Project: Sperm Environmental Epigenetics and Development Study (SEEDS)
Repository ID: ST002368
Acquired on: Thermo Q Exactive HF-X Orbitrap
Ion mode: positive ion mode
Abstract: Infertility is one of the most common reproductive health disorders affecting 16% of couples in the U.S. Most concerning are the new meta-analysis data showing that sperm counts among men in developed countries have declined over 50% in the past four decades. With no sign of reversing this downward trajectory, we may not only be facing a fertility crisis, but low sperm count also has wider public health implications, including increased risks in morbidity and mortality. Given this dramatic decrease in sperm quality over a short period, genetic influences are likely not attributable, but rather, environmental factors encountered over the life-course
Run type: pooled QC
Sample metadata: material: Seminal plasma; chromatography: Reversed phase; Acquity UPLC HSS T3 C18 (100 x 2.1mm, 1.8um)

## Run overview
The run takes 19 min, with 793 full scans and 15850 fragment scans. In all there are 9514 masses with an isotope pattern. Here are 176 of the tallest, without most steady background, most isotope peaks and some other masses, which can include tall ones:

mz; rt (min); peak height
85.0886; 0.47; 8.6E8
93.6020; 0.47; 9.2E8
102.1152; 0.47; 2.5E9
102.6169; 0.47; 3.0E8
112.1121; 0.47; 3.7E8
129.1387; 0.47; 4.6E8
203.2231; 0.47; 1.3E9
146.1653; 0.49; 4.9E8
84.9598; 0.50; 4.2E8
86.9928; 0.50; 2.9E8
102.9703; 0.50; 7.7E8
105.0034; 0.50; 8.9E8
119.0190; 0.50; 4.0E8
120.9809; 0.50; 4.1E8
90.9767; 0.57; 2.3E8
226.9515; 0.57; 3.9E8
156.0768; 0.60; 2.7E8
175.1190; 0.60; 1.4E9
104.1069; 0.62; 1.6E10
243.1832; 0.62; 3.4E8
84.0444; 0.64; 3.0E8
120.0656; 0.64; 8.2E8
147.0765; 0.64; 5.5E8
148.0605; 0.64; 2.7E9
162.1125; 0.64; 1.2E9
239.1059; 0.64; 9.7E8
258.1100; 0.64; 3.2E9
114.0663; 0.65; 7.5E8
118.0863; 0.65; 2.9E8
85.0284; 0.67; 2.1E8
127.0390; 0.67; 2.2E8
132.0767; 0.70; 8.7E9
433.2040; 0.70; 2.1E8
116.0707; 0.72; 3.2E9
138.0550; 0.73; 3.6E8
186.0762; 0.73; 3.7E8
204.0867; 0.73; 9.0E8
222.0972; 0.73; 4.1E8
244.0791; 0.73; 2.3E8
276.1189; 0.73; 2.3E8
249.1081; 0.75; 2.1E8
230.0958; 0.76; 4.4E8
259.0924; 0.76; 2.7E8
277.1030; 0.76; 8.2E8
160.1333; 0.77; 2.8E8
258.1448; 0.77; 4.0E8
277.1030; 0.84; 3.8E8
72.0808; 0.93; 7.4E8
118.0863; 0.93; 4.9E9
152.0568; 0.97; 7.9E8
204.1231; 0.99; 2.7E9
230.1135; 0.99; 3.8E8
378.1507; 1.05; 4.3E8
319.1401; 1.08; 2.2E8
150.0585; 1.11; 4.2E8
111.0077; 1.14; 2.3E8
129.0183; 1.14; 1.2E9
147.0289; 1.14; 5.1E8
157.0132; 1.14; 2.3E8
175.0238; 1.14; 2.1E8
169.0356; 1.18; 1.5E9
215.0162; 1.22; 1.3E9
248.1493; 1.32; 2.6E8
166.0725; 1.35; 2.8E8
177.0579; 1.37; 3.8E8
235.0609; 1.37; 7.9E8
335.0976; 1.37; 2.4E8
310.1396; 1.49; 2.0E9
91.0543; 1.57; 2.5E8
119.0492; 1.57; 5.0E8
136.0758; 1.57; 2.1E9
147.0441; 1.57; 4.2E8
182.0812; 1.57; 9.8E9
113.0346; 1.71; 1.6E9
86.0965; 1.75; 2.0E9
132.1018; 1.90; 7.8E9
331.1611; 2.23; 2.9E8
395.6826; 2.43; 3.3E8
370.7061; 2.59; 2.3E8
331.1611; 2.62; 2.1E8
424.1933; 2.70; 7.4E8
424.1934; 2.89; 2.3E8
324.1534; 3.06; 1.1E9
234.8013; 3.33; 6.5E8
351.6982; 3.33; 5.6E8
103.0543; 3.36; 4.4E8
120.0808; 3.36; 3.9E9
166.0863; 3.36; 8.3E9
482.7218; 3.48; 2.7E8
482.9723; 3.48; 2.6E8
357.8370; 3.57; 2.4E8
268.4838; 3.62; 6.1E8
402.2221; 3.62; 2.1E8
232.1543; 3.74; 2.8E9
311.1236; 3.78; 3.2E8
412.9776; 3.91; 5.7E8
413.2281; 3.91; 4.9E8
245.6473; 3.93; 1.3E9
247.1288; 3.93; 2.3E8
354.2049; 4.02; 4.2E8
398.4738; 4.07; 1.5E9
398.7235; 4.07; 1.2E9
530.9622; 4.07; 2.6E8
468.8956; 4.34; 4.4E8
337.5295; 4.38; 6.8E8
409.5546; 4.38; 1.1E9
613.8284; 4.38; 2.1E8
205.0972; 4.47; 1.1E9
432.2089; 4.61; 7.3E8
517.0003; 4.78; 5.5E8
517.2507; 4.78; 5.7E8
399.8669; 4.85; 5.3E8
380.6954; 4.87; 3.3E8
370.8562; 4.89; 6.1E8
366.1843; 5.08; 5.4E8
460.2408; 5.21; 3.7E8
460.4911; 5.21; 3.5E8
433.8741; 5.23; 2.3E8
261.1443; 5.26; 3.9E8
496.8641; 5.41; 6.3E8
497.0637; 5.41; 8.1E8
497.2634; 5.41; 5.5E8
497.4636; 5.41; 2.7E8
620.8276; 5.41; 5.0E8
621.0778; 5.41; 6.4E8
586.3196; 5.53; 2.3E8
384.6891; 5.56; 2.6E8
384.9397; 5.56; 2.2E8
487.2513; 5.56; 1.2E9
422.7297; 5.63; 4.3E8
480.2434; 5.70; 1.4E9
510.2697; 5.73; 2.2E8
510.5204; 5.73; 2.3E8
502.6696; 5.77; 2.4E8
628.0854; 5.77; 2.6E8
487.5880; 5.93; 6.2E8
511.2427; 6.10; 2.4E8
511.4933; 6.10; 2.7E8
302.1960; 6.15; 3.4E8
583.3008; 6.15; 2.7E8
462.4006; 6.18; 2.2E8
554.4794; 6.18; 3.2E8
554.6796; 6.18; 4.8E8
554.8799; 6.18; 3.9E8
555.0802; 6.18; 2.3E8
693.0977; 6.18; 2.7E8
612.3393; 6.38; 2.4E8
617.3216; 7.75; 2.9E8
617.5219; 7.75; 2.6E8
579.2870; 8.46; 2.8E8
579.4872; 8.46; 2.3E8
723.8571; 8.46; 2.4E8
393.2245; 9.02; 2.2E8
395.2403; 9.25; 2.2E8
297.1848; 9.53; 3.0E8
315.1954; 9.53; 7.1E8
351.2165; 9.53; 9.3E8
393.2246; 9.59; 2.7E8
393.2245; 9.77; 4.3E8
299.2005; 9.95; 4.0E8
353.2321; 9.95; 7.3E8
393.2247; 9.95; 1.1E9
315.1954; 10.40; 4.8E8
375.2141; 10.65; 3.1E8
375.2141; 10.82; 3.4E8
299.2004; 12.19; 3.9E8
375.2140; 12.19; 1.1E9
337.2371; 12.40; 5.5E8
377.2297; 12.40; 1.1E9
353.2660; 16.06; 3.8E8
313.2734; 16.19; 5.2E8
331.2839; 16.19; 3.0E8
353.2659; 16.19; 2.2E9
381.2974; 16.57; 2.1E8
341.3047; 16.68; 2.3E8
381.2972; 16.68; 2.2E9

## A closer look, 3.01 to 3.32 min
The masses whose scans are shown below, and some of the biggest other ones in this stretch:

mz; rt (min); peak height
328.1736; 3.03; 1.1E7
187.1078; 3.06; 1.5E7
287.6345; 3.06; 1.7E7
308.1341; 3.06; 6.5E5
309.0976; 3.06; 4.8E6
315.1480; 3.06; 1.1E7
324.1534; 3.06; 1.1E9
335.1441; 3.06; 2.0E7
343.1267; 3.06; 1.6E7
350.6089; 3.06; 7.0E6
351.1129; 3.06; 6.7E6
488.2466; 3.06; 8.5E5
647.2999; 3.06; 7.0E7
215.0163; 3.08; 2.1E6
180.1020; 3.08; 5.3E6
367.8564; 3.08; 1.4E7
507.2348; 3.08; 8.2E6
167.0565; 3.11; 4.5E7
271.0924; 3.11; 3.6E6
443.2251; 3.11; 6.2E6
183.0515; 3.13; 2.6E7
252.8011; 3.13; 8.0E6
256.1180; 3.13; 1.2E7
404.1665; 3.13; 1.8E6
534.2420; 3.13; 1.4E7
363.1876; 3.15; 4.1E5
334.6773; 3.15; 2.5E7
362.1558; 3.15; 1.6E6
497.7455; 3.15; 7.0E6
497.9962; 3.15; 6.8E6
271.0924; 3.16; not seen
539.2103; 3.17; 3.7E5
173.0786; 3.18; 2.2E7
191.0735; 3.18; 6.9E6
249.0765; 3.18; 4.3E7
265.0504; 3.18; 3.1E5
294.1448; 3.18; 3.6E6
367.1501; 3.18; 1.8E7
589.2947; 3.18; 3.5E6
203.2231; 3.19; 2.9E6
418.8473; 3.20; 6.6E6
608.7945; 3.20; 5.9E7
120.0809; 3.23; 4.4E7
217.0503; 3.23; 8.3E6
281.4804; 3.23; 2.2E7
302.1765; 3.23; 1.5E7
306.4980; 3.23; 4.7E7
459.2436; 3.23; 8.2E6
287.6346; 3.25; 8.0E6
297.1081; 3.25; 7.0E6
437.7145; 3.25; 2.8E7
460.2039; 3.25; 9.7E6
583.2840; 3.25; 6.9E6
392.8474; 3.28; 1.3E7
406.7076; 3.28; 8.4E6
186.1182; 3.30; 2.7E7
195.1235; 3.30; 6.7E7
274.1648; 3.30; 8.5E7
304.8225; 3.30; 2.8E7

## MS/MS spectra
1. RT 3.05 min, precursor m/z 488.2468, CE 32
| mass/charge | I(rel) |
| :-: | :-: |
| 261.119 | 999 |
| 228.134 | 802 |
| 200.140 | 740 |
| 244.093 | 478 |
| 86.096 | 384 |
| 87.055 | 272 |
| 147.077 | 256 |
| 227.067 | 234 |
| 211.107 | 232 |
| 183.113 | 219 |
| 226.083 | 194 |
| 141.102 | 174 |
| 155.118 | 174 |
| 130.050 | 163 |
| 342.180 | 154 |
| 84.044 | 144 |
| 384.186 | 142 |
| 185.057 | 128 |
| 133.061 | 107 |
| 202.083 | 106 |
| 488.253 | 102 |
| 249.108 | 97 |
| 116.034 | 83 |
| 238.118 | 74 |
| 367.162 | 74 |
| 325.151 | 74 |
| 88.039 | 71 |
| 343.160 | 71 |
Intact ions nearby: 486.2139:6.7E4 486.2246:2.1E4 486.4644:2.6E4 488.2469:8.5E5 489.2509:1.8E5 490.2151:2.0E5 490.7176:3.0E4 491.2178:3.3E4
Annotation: Fragment formulas: 261.119 C9H17N4O5+, 244.093 C9H14N3O5+, 228.134 C10H18N3O3+, 200.140 C9H18N3O2+. C19H34N7O8+; most likely C19H33N7O8 as [M+H]+. No structure assigned. Confidence 1.00.
Ranked candidates for C19H33N7O8 [M+H]+:
  0.08 CC(C)CC(NC(=O)C(N)CC(N)=O)C(=O)NC(CC(N)=O)C(=O)NC(CCC(N)=O)C(=O)O (in silico)
  0.03 CCC(C)C(NC(=O)C(N)CC(N)=O)C(=O)NC(CC(N)=O)C(=O)NC(CCC(N)=O)C(=O)O (in silico)
  0.89 something else

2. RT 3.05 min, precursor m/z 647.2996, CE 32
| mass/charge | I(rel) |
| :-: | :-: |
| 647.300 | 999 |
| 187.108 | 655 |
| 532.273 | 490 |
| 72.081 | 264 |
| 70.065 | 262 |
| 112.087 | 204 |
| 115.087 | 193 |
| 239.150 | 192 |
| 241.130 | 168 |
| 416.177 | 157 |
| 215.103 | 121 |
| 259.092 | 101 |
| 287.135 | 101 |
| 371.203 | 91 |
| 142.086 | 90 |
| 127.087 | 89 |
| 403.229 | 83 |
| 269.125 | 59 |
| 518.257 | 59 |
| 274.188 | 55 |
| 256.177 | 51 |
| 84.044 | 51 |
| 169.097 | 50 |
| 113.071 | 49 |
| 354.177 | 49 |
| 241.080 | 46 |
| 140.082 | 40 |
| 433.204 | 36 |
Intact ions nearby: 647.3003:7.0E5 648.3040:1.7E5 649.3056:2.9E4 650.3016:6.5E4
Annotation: Peaks explained: 532.273 C21H38N7O9+, 187.108 C8H15N2O3+, 115.087 C5H11N2O+, 112.087 C5H10N3+, 72.081 C4H10N+, 70.065 C4H8N+. C25H43N8O12+; most likely C25H42N8O12 as [M+H]+. No structure assigned. Confidence 0.99.
Ranked candidates for C25H42N8O12 [M+H]+:
  0.20 CC(C)C(NC(=O)C(N)CC(=O)O)C(=O)NC(CCCNC(=N)N)C(=O)NC(CCC(=O)O)C(=O)NC(CCC(=O)O)C(=O)O (in silico)
  0.80 something else

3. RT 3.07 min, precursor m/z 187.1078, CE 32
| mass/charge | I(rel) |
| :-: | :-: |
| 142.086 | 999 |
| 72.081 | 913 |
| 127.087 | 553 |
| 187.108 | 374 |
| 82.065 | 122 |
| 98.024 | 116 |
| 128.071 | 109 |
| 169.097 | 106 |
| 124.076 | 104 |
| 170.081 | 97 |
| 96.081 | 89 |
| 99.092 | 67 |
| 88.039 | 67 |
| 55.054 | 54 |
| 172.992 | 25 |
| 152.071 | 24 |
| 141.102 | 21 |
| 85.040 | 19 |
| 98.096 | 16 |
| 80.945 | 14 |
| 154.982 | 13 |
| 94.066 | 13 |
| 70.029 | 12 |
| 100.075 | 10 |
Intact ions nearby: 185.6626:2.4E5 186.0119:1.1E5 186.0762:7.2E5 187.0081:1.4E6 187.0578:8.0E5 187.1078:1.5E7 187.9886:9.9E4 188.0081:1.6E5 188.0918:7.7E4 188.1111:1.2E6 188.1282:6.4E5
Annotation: Appears at about the same time as scan 2, which has this ion among its fragments, so it may be a piece broken off in the ion source. Going by this scan only: Fragments: 142.086 C7H12NO2+, 72.081 C4H10N+. Ion formula C8H15N2O3+; adduct and structure open. Confidence 0.99.

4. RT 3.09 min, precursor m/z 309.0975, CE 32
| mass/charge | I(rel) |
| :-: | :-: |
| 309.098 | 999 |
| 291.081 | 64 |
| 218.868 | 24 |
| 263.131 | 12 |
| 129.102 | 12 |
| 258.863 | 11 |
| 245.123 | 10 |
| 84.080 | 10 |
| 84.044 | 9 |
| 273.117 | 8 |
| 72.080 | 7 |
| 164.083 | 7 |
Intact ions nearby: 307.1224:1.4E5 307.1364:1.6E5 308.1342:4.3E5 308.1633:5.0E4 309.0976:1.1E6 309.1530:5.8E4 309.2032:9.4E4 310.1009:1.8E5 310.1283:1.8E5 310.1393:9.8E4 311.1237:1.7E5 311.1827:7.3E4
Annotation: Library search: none. No formula scored well. Fragments with one fitting formula: 129.102 C6H13N2O+, 84.080 C5H10N+, 84.044 C4H6NO+. Possible markers: 84.080 (lysine or pipecolate immonium).

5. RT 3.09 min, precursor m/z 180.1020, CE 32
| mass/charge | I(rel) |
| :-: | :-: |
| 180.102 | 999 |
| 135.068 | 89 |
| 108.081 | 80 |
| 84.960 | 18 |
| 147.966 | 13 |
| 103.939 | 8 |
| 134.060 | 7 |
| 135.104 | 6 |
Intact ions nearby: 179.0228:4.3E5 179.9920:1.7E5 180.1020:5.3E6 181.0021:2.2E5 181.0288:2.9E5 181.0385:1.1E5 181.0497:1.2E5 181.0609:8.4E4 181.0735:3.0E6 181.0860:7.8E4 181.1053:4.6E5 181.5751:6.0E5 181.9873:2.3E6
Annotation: Peaks explained: 134.060 C8H8NO+, 108.081 C7H10N+. Ion formula C10H14NO2+; adduct and structure open. Confidence 1.00.

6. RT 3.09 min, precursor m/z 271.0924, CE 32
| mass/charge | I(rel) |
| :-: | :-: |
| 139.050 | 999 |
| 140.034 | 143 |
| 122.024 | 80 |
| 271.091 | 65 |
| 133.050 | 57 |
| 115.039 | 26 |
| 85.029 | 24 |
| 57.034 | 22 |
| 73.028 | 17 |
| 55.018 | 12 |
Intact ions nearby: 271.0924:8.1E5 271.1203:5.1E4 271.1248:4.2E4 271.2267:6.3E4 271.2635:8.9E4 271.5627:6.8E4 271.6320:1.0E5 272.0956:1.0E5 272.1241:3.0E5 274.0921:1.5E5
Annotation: Fragment formulas: 139.050 C6H7N2O2+, 133.050 C5H9O4+, 122.024 C6H4NO2+. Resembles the [M+H]+ spectrum of 5-Methyluridine (Cc1cn(C2OC(CO)C(O)C2O)c(=O)[nH]c1=O, m/z 259.0925); the precursor differs by +C. Ion C11H15N2O6+, neutral C11H14N2O6. The formula is firmer than the structure.

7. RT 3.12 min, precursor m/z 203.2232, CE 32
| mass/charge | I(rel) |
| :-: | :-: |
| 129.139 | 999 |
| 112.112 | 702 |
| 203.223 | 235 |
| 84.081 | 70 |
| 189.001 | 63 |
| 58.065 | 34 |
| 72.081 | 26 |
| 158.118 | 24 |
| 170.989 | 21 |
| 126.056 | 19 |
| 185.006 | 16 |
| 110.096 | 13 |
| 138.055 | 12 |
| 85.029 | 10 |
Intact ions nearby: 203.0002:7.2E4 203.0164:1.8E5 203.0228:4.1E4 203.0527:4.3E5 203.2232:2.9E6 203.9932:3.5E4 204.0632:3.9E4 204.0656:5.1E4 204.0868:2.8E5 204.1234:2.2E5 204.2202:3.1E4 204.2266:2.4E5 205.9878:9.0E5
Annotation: Assigned ions: 129.139 C7H17N2+, 84.081 C5H10N+. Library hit: Spermine; C10H26N4; [M+H]+; NCCCNCCCCNCCCN.

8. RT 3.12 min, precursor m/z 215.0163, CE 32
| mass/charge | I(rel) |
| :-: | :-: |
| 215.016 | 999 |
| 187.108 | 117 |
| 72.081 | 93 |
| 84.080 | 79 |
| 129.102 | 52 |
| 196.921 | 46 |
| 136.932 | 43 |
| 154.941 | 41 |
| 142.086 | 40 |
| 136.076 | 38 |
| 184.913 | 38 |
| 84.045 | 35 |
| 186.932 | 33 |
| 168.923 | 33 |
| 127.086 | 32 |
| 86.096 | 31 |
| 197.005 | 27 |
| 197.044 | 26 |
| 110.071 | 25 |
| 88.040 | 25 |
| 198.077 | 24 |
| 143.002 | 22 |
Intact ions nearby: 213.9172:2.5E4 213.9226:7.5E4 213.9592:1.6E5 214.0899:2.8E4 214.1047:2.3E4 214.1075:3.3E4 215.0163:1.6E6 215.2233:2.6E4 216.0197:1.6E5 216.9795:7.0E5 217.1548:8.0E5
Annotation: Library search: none. No formula scored well. Neutral losses: H2O to 197.005.

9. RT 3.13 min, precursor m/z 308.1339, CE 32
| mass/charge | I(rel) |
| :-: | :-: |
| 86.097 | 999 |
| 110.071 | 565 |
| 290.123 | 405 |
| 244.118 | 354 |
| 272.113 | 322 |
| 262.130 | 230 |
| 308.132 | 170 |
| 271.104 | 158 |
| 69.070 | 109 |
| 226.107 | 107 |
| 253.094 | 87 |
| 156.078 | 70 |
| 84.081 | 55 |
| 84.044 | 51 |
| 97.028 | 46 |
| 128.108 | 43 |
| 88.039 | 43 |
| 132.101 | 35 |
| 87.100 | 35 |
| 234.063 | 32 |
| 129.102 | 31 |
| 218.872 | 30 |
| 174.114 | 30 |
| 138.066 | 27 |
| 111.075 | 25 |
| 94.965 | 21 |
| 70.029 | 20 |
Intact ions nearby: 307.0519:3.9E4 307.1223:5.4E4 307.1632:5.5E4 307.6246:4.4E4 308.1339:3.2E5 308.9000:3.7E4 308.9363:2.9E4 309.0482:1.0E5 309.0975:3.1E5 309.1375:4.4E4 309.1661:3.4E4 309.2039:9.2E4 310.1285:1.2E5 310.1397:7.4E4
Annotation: Peaks explained: 290.123 C12H20NO7+, 86.097 C5H12N+. C12H22NO8+; most likely C12H21NO8 as [M+H]+. No structure assigned. Confidence 0.91.
Ranked candidates for C12H21NO8 [M+H]+:
  0.10 CC(C)CC(NC(=O)C1OC(O)C(O)C(O)C1O)C(=O)O (in silico)
  0.90 something else

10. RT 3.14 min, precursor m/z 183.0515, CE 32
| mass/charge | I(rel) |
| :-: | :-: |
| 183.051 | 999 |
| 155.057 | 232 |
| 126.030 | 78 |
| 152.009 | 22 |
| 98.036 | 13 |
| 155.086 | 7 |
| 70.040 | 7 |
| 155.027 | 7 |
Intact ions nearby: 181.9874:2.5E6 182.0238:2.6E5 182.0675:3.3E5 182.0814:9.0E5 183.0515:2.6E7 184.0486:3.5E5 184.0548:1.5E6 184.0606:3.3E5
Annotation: Fragment formulas: 155.057 C5H7N4O2+, 126.030 C4H4N3O2+, 98.036 C3H4N3O+. C6H7N4O3+; most likely C6H6N4O3 as [M+H]+. No structure assigned. Confidence 0.99.
Ranked candidates for C6H6N4O3 [M+H]+:
  0.37 1-methyluric acid, Cn1c(=O)[nH]c2[nH]c(=O)[nH]c2c1=O
  0.28 3-methyl-4,9-dihydropurine-2,6,8-trione, CN1C(=O)NC(=O)C2=NC(=O)NC21
  0.17 CN1C(=O)NC(=N)C(=NC=O)C1=O
  0.08 2-methoxy-7,9-dihydro-1H-purine-6,8-dione, COc1nc2[nH]c(=O)[nH]c2c(=O)[nH]1
  0.10 something else

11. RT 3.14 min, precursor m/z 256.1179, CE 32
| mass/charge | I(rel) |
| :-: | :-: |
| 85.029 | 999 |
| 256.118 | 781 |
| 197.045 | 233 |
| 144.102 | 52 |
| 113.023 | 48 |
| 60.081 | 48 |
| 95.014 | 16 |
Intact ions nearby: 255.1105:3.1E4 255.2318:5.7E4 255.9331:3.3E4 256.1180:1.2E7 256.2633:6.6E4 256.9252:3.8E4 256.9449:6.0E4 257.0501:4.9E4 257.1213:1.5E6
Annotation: Fragments: 197.045 C9H9O5+, 144.102 C7H14NO2+, 113.023 C5H5O3+, 85.029 C4H5O2+, 60.081 C3H10N+. Ion formula C12H18NO5+; adduct and structure open. Confidence 0.99.

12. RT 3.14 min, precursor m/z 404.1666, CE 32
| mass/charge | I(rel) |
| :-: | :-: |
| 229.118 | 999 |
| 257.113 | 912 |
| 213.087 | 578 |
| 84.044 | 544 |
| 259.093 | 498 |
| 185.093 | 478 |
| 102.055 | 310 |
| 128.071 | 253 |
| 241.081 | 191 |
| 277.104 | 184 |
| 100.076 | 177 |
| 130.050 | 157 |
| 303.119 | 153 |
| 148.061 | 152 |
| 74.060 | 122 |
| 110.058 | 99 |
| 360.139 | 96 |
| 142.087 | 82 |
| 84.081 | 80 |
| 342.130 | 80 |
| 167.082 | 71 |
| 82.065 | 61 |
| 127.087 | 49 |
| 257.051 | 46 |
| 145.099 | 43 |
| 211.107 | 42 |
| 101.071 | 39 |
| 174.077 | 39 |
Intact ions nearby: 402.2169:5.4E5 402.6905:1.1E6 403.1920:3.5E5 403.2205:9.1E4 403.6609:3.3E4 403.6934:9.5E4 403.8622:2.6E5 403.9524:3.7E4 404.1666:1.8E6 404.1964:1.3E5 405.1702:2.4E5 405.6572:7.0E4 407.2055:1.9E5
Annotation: Peaks explained: 257.113 C11H17N2O5+, 229.118 C10H17N2O4+, 213.087 C9H13N2O4+, 84.044 C4H6NO+. C16H26N3O9+; most likely C16H25N3O9 as [M+H]+. No structure assigned. Confidence 0.77.

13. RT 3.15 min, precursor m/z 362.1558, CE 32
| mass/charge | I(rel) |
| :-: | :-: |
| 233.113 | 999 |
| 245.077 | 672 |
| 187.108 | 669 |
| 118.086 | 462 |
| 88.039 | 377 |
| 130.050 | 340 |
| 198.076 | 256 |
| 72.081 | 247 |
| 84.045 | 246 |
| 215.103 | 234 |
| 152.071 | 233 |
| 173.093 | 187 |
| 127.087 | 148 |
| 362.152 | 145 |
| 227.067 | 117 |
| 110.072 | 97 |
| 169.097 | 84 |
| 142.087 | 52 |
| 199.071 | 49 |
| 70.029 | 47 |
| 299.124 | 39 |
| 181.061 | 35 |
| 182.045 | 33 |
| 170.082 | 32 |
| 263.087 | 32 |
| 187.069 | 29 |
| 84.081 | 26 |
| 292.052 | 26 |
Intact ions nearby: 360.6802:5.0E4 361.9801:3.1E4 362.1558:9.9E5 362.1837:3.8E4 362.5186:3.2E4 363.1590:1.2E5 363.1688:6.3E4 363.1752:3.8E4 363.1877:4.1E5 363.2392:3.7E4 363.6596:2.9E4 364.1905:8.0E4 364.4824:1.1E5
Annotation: Peaks explained: 245.077 C9H13N2O6+, 233.113 C9H17N2O5+, 187.108 C8H15N2O3+. C14H24N3O8+; most likely C14H23N3O8 as [M+H]+. No structure assigned. Confidence 1.00.
Ranked candidates for C14H23N3O8 [M+H]+:
  0.11 CC(C)C(NC(=O)C(CC(=O)O)NC(=O)CCC(N)C(=O)O)C(=O)O (in silico)
  0.89 something else

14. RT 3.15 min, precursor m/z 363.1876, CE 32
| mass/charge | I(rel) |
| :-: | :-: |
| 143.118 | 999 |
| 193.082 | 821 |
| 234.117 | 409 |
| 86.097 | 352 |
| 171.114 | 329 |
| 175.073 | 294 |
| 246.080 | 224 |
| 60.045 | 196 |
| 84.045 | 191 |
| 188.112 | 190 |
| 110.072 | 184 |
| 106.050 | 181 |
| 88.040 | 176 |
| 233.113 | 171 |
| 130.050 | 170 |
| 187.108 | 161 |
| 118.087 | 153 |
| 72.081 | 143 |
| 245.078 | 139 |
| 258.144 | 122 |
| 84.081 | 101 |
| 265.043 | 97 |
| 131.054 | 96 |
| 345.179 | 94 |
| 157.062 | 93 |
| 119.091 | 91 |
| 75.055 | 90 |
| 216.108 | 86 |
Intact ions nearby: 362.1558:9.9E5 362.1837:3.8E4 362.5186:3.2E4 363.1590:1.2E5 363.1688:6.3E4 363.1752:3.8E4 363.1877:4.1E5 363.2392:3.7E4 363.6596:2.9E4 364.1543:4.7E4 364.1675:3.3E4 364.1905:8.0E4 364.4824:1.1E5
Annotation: Fragment formulas: 193.082 C6H13N2O5+, 171.114 C8H15N2O2+, 143.118 C7H15N2O+, 86.097 C5H12N+, 84.045 C4H6NO+, 60.045 C2H6NO+. C14H27N4O7+; most likely C14H26N4O7 as [M+H]+. No structure assigned. Confidence 0.99. Likely class: Polypeptides.
Ranked candidates for C14H26N4O7 [M+H]+:
  0.07 CCC(C)C(NC(=O)CN)C(=O)NC(CO)C(=O)NC(CO)C(=O)O (in silico)
  0.04 CC(C)CC(NC(=O)CN)C(=O)NC(CO)C(=O)NC(CO)C(=O)O (in silico)
  0.89 something else

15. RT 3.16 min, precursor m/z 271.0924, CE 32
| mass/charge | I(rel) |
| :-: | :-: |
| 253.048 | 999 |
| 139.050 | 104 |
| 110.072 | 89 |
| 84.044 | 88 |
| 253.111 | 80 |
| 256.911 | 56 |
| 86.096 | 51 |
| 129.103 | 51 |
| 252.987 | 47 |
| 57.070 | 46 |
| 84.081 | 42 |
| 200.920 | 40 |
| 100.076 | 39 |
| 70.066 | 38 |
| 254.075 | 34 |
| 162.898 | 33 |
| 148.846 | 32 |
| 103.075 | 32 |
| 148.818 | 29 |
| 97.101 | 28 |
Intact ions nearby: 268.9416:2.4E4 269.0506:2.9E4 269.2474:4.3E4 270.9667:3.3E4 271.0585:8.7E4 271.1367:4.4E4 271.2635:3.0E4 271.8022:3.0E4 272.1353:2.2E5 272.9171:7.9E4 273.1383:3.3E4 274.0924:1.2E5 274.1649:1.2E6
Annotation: Ion formula C11H15N2O6+; adduct and structure open. A better scan would help confirm this. Some main peaks are unassigned, so the spectrum may be mixed.

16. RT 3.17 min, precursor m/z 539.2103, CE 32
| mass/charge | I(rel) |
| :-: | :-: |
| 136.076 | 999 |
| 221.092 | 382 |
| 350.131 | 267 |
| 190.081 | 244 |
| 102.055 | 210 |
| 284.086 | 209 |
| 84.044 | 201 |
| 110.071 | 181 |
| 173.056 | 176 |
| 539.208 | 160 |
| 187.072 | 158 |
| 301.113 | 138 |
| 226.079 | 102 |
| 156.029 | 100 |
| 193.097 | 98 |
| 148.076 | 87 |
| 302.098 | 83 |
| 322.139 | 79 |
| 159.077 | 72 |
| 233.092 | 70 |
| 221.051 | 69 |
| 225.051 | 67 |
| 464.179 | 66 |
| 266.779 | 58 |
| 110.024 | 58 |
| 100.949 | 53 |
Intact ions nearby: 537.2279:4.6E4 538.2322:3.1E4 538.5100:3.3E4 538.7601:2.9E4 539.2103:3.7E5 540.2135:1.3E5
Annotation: Assigned product ions: 221.092 C11H13N2O3+, 136.076 C8H10NO+. C22H31N6O10+; most likely C22H30N6O10 as [M+H]+. No structure assigned. Confidence 0.99.
Ranked candidates for C22H30N6O10 [M+H]+:
  0.19 NC(=O)CC(NC(=O)C(CCC(=O)O)NC(=O)CNC(=O)C(N)Cc1ccc(O)cc1)C(=O)NCC(=O)O (in silico)
  0.81 something else

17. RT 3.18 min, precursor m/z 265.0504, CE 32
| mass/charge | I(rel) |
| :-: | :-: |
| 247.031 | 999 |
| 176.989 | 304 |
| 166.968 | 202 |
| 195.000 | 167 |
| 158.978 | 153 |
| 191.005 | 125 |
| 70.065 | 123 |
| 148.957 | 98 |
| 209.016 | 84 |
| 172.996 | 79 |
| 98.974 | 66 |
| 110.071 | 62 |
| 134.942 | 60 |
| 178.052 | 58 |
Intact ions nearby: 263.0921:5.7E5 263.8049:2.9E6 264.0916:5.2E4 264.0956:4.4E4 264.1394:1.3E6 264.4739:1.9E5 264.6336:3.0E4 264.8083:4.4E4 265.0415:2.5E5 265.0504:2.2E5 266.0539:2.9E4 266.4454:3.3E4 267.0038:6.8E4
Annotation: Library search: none. No formula scored well. Fragments with one fitting formula: 110.071 C5H8N3+, 70.065 C4H8N+. The spectrum may be mixed.

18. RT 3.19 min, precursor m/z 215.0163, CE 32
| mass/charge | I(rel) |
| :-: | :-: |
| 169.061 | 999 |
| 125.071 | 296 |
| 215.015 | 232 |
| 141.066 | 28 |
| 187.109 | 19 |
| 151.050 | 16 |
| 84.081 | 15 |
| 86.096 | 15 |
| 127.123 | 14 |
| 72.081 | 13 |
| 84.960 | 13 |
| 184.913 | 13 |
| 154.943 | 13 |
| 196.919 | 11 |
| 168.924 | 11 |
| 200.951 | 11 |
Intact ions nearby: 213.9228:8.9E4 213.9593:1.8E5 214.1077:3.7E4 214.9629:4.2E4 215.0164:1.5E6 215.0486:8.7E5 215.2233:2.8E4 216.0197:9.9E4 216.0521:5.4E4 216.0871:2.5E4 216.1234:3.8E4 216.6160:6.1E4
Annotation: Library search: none. No formula scored well.

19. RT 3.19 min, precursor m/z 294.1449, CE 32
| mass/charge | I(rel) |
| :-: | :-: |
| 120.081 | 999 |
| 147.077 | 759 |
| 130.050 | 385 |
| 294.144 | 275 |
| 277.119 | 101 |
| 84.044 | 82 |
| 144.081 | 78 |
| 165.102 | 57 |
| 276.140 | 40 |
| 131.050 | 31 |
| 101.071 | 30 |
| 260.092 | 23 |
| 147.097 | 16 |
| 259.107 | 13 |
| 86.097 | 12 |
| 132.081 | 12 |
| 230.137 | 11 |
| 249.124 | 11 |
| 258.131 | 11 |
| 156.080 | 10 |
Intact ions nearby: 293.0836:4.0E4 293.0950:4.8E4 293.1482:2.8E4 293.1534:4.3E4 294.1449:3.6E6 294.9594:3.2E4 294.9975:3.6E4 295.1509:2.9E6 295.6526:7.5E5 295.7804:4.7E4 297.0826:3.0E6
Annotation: Fragments: 147.077 C5H11N2O3+, 130.050 C5H8NO3+, 120.081 C8H10N+. Putatively Phe-Gln (C14H19N3O4, [M+H]+): OC(=O)C(CCC(N)=O)NC(=O)C(N)Cc1ccccc1

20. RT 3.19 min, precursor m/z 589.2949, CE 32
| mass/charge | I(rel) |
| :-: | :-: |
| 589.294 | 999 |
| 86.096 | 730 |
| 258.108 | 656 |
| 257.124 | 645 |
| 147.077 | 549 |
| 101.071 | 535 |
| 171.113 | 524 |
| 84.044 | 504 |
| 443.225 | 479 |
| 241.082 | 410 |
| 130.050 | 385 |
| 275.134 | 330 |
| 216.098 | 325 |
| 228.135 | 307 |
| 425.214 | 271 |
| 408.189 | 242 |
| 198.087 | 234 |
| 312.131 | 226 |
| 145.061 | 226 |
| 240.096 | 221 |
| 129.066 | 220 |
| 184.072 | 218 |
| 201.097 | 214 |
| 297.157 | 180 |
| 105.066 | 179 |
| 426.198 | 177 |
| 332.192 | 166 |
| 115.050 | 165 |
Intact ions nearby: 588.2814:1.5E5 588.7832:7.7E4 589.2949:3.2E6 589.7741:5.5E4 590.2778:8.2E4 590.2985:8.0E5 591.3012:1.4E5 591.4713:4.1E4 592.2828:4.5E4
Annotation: Peaks explained: 258.108 C10H16N3O5+, 257.124 C10H17N4O4+, 147.077 C5H11N2O3+, 86.096 C5H12N+. C23H41N8O10+; most likely C23H40N8O10 as [M+H]+. No structure assigned. Confidence 0.99.

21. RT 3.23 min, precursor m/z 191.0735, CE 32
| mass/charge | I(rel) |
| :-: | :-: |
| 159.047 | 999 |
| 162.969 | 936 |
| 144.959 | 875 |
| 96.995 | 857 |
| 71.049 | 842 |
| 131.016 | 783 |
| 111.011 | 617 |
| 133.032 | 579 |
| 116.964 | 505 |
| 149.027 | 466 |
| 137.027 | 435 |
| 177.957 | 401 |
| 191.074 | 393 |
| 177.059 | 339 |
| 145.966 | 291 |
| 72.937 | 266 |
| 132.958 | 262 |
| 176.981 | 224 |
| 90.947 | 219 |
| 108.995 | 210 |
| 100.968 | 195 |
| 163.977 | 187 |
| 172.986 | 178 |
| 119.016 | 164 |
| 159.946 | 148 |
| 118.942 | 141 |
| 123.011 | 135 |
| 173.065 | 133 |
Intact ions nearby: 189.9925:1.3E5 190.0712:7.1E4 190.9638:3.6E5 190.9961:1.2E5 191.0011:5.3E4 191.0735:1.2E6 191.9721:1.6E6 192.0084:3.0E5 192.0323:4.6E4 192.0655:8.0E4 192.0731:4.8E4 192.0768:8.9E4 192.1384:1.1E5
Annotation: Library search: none. No formula scored well. Neutral losses: CH4O to 159.047, C3H6 to 149.027, C5H8 to 123.011. Fragments with one fitting formula: 71.049 C4H7O+.

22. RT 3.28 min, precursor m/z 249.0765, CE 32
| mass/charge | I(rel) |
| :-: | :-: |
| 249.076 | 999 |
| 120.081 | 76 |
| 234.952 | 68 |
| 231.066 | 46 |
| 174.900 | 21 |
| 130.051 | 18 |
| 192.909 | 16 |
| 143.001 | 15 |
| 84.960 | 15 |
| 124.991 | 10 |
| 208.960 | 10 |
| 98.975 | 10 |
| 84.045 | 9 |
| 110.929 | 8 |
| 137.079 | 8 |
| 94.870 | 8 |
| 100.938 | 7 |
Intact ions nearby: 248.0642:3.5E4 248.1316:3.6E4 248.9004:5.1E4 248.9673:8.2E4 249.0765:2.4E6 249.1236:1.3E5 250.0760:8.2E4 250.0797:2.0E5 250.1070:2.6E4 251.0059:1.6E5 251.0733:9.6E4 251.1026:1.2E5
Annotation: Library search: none. No formula scored well. Neutral losses: H2O to 231.066. Fragments with one fitting formula: 84.045 C4H6NO+.

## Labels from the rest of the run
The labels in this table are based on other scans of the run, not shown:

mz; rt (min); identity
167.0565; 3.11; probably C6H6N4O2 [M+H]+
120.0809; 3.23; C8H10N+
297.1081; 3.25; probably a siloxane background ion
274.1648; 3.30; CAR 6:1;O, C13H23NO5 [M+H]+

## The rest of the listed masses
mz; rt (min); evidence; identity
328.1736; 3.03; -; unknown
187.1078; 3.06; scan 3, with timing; C8H15N2O3+, probably an in-source fragment of the molecule that gives 647.2999 (C25H42N8O12)
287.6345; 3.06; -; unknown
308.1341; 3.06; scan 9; probably C12H21NO8 [M+H]+
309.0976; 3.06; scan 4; unknown
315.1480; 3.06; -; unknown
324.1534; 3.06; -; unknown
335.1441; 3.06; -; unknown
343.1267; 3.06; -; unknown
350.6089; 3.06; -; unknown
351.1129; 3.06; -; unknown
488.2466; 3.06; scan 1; probably C19H33N7O8 [M+H]+
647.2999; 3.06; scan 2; probably C25H42N8O12 [M+H]+
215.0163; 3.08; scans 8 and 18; unknown
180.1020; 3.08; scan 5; C10H14NO2+
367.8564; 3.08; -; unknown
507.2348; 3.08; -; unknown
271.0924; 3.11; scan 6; probably C11H14N2O6 [M+H]+
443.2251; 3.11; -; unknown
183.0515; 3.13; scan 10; probably C6H6N4O3 [M+H]+
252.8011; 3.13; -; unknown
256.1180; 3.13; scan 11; C12H18NO5+
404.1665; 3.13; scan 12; probably C16H25N3O9 [M+H]+
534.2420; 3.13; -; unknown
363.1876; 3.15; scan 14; probably C14H26N4O7 [M+H]+
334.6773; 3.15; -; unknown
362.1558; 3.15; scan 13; probably C14H23N3O8 [M+H]+
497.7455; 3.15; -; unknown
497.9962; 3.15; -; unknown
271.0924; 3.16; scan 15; probably C11H15N2O6+ (the spectrum may be mixed) (not in the survey scan, so doubtful)
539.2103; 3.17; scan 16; probably C22H30N6O10 [M+H]+
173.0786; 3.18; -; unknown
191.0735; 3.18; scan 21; unknown
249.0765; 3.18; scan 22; unknown
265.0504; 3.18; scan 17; unknown
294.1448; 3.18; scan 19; putatively Phe-Gln, C14H19N3O4 [M+H]+
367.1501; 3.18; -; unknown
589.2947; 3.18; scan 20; probably C23H40N8O10 [M+H]+
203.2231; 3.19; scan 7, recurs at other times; putatively Spermine, C10H26N4 [M+H]+ (perhaps background, or a peak's tail)
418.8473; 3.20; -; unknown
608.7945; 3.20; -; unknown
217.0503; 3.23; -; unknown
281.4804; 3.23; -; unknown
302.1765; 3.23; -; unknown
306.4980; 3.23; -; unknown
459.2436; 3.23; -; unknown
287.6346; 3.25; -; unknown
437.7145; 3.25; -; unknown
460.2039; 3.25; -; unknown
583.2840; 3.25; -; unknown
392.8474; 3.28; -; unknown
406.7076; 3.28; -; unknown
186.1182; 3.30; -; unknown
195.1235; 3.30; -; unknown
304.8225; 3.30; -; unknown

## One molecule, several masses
- At 3.06 min, 2 masses probably come from one molecule, C25H42N8O12: 647.2999 [M+H]+ and 187.1078 fragment.